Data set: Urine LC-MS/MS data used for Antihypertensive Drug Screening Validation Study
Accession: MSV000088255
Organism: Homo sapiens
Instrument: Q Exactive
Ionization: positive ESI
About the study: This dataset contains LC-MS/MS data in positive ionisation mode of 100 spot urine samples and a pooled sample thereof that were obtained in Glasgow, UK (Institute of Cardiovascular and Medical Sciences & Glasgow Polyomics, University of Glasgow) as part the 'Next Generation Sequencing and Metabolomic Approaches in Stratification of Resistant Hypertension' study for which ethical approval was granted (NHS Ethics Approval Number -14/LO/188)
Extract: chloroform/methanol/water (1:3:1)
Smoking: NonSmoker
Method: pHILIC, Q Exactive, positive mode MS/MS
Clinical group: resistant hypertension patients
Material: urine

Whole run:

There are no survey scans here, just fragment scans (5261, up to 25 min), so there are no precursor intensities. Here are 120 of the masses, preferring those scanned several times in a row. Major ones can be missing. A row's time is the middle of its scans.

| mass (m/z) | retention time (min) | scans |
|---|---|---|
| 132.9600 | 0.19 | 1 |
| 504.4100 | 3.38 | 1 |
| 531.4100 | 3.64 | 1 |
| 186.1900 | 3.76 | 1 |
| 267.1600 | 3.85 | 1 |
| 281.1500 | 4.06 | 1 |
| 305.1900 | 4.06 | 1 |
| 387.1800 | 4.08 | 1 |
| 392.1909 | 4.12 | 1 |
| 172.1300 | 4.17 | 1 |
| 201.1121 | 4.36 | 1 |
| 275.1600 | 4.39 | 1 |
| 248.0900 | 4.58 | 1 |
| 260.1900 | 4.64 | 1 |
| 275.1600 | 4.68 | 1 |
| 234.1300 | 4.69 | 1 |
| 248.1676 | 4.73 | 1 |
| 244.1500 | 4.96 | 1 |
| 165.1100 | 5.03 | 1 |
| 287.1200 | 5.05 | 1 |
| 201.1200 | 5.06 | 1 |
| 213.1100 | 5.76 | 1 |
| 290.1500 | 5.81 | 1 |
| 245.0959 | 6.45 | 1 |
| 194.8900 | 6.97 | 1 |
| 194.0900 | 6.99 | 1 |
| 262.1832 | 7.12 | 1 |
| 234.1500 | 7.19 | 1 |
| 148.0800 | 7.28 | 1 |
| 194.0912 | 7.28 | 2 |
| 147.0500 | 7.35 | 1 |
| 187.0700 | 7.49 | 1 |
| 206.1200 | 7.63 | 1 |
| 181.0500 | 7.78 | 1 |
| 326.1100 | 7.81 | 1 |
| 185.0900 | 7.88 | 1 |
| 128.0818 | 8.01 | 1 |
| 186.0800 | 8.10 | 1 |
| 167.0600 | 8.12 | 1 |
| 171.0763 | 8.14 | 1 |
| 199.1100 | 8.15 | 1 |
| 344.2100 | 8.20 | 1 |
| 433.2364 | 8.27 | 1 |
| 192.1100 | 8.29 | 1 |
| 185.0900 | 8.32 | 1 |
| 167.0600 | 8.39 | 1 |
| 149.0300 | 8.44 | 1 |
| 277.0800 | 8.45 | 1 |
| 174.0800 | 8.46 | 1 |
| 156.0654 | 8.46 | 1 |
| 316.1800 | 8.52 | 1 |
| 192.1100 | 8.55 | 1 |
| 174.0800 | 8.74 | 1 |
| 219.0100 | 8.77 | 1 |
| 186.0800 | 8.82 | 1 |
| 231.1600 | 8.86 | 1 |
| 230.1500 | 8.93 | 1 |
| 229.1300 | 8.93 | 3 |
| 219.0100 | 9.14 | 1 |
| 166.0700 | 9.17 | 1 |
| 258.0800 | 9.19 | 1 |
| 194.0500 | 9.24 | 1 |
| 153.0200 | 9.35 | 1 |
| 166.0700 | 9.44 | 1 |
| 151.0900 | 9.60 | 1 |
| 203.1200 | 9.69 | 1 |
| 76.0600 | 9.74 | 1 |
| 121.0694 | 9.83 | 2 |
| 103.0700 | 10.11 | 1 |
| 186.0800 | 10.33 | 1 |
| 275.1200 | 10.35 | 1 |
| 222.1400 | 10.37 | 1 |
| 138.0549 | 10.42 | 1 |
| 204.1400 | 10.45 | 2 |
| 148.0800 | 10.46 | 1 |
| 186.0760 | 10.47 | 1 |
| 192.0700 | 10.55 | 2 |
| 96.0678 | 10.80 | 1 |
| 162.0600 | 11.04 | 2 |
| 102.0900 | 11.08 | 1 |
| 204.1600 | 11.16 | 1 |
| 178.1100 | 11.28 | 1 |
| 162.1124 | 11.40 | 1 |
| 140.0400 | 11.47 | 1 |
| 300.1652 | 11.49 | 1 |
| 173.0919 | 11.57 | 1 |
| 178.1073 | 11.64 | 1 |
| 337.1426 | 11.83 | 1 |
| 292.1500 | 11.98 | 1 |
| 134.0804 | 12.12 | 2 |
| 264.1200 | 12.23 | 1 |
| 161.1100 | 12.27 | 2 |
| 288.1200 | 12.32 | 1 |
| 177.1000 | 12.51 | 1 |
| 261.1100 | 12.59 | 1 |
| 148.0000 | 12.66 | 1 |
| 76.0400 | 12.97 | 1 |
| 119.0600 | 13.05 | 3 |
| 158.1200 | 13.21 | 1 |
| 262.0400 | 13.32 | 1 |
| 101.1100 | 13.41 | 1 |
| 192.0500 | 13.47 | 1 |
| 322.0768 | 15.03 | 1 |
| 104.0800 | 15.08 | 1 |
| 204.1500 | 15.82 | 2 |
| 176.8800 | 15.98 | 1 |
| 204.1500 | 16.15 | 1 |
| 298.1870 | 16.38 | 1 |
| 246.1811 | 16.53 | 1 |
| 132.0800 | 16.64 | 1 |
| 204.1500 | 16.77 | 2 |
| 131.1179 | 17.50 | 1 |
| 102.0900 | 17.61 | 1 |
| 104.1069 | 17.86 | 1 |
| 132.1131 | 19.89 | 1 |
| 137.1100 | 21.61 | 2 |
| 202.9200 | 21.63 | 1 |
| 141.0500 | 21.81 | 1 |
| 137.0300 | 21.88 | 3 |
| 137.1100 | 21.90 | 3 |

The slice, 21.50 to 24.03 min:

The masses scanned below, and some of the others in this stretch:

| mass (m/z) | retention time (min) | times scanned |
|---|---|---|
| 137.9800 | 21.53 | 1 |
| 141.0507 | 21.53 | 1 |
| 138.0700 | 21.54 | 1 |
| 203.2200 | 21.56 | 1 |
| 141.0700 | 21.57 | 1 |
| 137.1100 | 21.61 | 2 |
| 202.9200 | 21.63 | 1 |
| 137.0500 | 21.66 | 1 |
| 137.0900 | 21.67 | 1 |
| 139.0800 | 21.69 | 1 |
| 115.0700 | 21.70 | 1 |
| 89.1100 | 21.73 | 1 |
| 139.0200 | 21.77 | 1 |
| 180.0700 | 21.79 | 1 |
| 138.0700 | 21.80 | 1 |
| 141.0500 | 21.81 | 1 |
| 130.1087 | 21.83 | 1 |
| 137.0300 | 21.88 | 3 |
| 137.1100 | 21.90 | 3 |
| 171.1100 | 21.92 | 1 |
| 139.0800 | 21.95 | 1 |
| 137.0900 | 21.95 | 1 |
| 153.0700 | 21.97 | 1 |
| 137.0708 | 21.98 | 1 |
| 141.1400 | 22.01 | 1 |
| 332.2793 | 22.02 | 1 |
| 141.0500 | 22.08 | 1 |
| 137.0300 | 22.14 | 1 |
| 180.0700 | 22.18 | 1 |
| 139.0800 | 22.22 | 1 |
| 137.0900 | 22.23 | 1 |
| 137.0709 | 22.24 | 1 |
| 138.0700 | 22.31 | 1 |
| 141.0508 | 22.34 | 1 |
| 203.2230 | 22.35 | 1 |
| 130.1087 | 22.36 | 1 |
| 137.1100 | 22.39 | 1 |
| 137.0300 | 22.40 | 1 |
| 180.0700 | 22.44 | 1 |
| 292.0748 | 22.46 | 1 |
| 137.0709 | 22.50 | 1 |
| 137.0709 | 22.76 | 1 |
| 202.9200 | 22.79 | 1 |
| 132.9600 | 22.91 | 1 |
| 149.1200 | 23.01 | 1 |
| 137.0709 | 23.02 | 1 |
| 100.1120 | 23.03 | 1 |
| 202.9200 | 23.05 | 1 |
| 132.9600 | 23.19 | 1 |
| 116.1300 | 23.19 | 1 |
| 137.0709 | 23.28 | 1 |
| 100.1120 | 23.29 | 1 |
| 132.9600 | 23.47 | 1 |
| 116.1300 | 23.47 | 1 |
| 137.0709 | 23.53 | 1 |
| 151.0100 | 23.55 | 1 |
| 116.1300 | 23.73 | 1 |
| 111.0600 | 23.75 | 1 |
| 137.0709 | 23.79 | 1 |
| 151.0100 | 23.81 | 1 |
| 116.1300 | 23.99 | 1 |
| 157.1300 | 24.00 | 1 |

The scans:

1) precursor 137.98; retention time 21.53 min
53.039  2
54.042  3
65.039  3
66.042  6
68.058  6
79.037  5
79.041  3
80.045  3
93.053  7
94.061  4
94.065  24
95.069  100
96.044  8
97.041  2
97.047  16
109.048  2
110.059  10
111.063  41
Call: No confident match or formula.

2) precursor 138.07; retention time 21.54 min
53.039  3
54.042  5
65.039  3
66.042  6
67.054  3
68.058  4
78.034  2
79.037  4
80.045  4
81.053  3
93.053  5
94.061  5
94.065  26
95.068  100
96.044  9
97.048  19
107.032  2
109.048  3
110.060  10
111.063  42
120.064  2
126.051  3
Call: No annotation.

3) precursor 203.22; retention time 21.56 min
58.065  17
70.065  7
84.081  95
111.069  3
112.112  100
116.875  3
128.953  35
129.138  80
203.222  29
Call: Not annotated.

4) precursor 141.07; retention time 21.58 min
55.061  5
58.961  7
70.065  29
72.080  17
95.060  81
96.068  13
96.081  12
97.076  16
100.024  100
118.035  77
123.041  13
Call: Not annotated.

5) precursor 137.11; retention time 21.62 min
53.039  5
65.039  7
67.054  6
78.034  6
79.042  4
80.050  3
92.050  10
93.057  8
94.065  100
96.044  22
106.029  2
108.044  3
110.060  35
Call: No confident match or formula.

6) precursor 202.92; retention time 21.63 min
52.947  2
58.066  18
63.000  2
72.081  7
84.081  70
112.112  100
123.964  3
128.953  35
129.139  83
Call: Not annotated.

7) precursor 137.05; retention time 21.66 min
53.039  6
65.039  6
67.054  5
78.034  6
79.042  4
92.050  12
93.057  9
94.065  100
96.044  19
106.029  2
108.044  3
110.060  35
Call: Unassigned.

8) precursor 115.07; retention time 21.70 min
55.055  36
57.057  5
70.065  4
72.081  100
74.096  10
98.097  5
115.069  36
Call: Not annotated.

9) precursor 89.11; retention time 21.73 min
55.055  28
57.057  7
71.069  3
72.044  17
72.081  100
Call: Not annotated.

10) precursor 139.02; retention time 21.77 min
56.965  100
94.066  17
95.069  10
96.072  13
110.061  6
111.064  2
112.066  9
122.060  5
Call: Likely inorganic or metal-containing ion. This scan alone may not settle the call.

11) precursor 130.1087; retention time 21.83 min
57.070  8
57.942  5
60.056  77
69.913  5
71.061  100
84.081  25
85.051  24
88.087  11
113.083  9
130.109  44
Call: Best formula C4H11N5 as [M+H]+; not identified further.
Peak formulas, by exact mass: 130.109: precursor; 113.083: C4H9N4+; 88.087: C3H10N3+; 71.061: C3H7N2+

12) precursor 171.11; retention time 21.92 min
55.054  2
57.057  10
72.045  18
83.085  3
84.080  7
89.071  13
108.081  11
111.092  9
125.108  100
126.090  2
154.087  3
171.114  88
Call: By mass alone: 89.071 C3H9N2O+.

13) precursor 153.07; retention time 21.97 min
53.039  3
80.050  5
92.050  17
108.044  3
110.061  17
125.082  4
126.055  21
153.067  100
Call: Not annotated.

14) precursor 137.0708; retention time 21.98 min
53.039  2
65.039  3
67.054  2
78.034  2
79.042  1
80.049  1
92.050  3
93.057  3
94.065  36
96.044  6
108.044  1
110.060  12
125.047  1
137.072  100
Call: 1-Methylnicotinamide, C7H9N2O, [M]+, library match (level 2). SMILES C[n+]1cccc(C(N)=O)c1.
Peak formulas, by exact mass: 137.072: precursor; 110.060: C6H8NO+; 108.044: C6H6NO+; 96.044: C5H6NO+; 94.065: C6H8N+; 92.050: C6H6N+; 80.049: C5H6N+; 78.034: C5H4N+; 67.054: C5H7+; 65.039: C5H5+; 53.039: C4H5+

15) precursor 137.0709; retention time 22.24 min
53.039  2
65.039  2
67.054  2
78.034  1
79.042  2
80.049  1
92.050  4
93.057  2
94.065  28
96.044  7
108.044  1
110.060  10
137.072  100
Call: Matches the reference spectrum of 1-Methylnicotinamide. Formula C7H9N2O, ion [M]+, structure C[n+]1cccc(C(N)=O)c1.
Peak formulas, by exact mass: 137.072: precursor; 110.060: C6H8NO+; 108.044: C6H6NO+; 96.044: C5H6NO+; 94.065: C6H8N+; 92.050: C6H6N+; 80.049: C5H6N+; 78.034: C5H4N+; 67.054: C5H7+; 65.039: C5H5+; 53.039: C4H5+

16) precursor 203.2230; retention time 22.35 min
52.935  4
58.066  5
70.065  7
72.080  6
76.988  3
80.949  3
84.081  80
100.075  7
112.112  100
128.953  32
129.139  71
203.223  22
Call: C10H26N4, seen as [M+H]+. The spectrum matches Spermine, NCCCNCCCCNCCCN (MSI level 2).
Peak formulas, by exact mass: 203.223: precursor; 129.139: C7H17N2+ from *CCCCNCCCN; 84.081: C5H10N+; 72.080: C4H10N+; 70.065: C4H8N+; 58.066: C3H8N+

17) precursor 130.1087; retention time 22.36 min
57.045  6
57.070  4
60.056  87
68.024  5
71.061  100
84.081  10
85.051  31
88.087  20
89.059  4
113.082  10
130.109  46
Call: Formula only (level 4): C4H11N5, [M+H]+.
Peak formulas, by exact mass: 130.109: precursor; 113.082: C4H9N4+; 88.087: C3H10N3+; 71.061: C3H7N2+; 57.045: C2H5N2+

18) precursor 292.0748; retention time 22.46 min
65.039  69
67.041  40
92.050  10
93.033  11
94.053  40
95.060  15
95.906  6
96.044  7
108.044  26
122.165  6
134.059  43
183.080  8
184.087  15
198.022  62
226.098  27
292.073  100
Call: By mass alone: 108.044 C6H6NO+, 96.044 C5H6NO+, 95.060 C5H7N2+, 93.033 C6H5O+, 92.050 C6H6N+, 65.039 C5H5+.

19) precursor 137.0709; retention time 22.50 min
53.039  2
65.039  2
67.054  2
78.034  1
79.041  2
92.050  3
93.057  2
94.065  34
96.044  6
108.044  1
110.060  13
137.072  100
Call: [M]+, C7H9N2O, C[n+]1cccc(C(N)=O)c1, 1-Methylnicotinamide [level 2].
Peak formulas, by exact mass: 137.072: precursor; 110.060: C6H8NO+; 108.044: C6H6NO+; 96.044: C5H6NO+; 94.065: C6H8N+; 92.050: C6H6N+; 78.034: C5H4N+; 67.054: C5H7+; 65.039: C5H5+; 53.039: C4H5+

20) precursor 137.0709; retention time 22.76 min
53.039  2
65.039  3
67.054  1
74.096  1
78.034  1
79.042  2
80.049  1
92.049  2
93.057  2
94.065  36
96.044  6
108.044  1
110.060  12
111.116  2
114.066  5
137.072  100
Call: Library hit: 1-Methylnicotinamide; C7H9N2O; [M]+; C[n+]1cccc(C(N)=O)c1.
Peak formulas, by exact mass: 137.072: precursor; 110.060: C6H8NO+; 108.044: C6H6NO+; 96.044: C5H6NO+; 94.065: C6H8N+; 92.049: C6H6N+; 80.049: C5H6N+; 78.034: C5H4N+; 67.054: C5H7+; 65.039: C5H5+; 53.039: C4H5+

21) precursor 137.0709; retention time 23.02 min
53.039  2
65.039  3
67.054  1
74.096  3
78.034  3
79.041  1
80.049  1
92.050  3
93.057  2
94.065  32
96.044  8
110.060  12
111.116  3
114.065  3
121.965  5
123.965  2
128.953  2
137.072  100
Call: Putatively 1-Methylnicotinamide (C7H9N2O, [M]+): C[n+]1cccc(C(N)=O)c1.
Peak formulas, by exact mass: 137.072: precursor; 110.060: C6H8NO+; 96.044: C5H6NO+; 94.065: C6H8N+; 92.050: C6H6N+; 80.049: C5H6N+; 78.034: C5H4N+; 67.054: C5H7+; 65.039: C5H5+; 53.039: C4H5+

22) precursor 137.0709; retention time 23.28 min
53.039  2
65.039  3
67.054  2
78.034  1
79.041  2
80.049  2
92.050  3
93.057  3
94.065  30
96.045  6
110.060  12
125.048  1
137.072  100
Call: [M]+ of 1-Methylnicotinamide (C7H9N2O); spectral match. C[n+]1cccc(C(N)=O)c1.
Peak formulas, by exact mass: 137.072: precursor; 110.060: C6H8NO+; 96.045: C5H6NO+; 94.065: C6H8N+; 92.050: C6H6N+; 80.049: C5H6N+; 78.034: C5H4N+; 67.054: C5H7+; 65.039: C5H5+; 53.039: C4H5+

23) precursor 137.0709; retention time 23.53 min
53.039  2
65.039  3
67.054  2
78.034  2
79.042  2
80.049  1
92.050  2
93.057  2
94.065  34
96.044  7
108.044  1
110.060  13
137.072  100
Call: [M]+, C7H9N2O, C[n+]1cccc(C(N)=O)c1, 1-Methylnicotinamide [level 2].
Peak formulas, by exact mass: 137.072: precursor; 110.060: C6H8NO+; 108.044: C6H6NO+; 96.044: C5H6NO+; 94.065: C6H8N+; 92.050: C6H6N+; 80.049: C5H6N+; 78.034: C5H4N+; 67.054: C5H7+; 65.039: C5H5+; 53.039: C4H5+

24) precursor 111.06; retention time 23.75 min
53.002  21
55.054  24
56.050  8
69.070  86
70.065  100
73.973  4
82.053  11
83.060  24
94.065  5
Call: Unassigned.

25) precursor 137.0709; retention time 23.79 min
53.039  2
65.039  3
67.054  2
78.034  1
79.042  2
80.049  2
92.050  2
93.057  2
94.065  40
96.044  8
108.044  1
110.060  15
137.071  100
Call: Putatively 1-Methylnicotinamide (C7H9N2O, [M]+): C[n+]1cccc(C(N)=O)c1.
Peak formulas, by exact mass: 137.071: precursor; 110.060: C6H8NO+; 108.044: C6H6NO+; 96.044: C5H6NO+; 94.065: C6H8N+; 92.050: C6H6N+; 80.049: C5H6N+; 78.034: C5H4N+; 67.054: C5H7+; 65.039: C5H5+; 53.039: C4H5+

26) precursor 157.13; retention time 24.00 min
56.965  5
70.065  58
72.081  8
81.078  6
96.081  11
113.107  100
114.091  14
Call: Not annotated.

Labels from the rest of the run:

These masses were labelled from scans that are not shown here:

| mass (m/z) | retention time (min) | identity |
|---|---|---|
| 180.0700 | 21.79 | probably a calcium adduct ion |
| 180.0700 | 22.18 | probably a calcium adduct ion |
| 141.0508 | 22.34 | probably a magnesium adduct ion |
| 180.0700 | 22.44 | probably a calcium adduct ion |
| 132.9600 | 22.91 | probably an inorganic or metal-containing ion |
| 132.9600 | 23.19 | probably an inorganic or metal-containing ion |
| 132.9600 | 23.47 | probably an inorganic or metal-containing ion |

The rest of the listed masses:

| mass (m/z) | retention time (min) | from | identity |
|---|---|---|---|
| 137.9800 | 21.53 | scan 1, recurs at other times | unassigned (perhaps background, or a peak's tail) |
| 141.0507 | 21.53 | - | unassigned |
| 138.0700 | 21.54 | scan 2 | unassigned |
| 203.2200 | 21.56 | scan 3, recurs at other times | unassigned (perhaps background, or a peak's tail) |
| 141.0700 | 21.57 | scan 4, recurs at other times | unassigned (perhaps background, or a peak's tail) |
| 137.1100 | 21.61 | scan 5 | unassigned |
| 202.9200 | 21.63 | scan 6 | unassigned |
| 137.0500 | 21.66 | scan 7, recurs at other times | unassigned (perhaps background, or a peak's tail) |
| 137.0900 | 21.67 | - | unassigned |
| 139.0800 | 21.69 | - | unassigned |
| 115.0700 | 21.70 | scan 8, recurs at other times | unassigned (perhaps background, or a peak's tail) |
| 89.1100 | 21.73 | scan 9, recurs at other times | unassigned (perhaps background, or a peak's tail) |
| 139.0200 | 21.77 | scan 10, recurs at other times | probably an inorganic or metal-containing ion (perhaps background, or a peak's tail) |
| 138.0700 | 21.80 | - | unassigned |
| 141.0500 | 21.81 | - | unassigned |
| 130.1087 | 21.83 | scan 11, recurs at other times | probably C4H11N5 [M+H]+ (perhaps background, or a peak's tail) |
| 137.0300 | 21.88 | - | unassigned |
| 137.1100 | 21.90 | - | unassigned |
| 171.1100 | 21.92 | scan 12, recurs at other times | unassigned (perhaps background, or a peak's tail) |
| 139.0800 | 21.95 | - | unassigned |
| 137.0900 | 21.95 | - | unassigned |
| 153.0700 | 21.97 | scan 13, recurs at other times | unassigned (perhaps background, or a peak's tail) |
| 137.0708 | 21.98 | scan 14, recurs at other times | putatively 1-Methylnicotinamide, C7H9N2O [M]+ (perhaps background, or a peak's tail) |
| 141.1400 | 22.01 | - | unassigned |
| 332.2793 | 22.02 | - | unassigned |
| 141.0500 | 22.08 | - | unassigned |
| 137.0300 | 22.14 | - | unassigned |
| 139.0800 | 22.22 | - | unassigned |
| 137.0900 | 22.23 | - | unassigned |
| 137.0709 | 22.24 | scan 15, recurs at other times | putatively 1-Methylnicotinamide, C7H9N2O [M]+ (perhaps background, or a peak's tail) |
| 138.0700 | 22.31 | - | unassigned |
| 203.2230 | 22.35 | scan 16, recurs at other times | putatively Spermine, C10H26N4 [M+H]+ (perhaps background, or a peak's tail) |
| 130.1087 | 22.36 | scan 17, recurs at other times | probably C4H11N5 [M+H]+ (perhaps background, or a peak's tail) |
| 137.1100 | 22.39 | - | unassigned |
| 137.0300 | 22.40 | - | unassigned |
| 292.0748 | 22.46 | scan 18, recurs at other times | unassigned (perhaps background, or a peak's tail) |
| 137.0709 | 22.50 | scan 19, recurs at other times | putatively 1-Methylnicotinamide, C7H9N2O [M]+ (perhaps background, or a peak's tail) |
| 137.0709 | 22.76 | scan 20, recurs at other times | putatively 1-Methylnicotinamide, C7H9N2O [M]+ (perhaps background, or a peak's tail) |
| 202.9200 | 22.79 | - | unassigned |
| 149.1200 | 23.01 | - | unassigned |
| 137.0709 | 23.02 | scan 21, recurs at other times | putatively 1-Methylnicotinamide, C7H9N2O [M]+ (perhaps background, or a peak's tail) |
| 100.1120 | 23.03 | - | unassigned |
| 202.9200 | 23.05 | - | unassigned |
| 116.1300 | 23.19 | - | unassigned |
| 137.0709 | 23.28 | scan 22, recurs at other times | putatively 1-Methylnicotinamide, C7H9N2O [M]+ (perhaps background, or a peak's tail) |
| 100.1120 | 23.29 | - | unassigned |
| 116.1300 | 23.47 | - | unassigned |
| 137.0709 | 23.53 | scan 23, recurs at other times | putatively 1-Methylnicotinamide, C7H9N2O [M]+ (perhaps background, or a peak's tail) |
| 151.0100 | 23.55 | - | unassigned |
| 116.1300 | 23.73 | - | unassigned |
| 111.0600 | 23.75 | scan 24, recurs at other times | unassigned (perhaps background, or a peak's tail) |
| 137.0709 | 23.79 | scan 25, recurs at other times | putatively 1-Methylnicotinamide, C7H9N2O [M]+ (perhaps background, or a peak's tail) |
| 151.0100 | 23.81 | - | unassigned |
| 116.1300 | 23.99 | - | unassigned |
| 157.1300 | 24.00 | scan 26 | unassigned |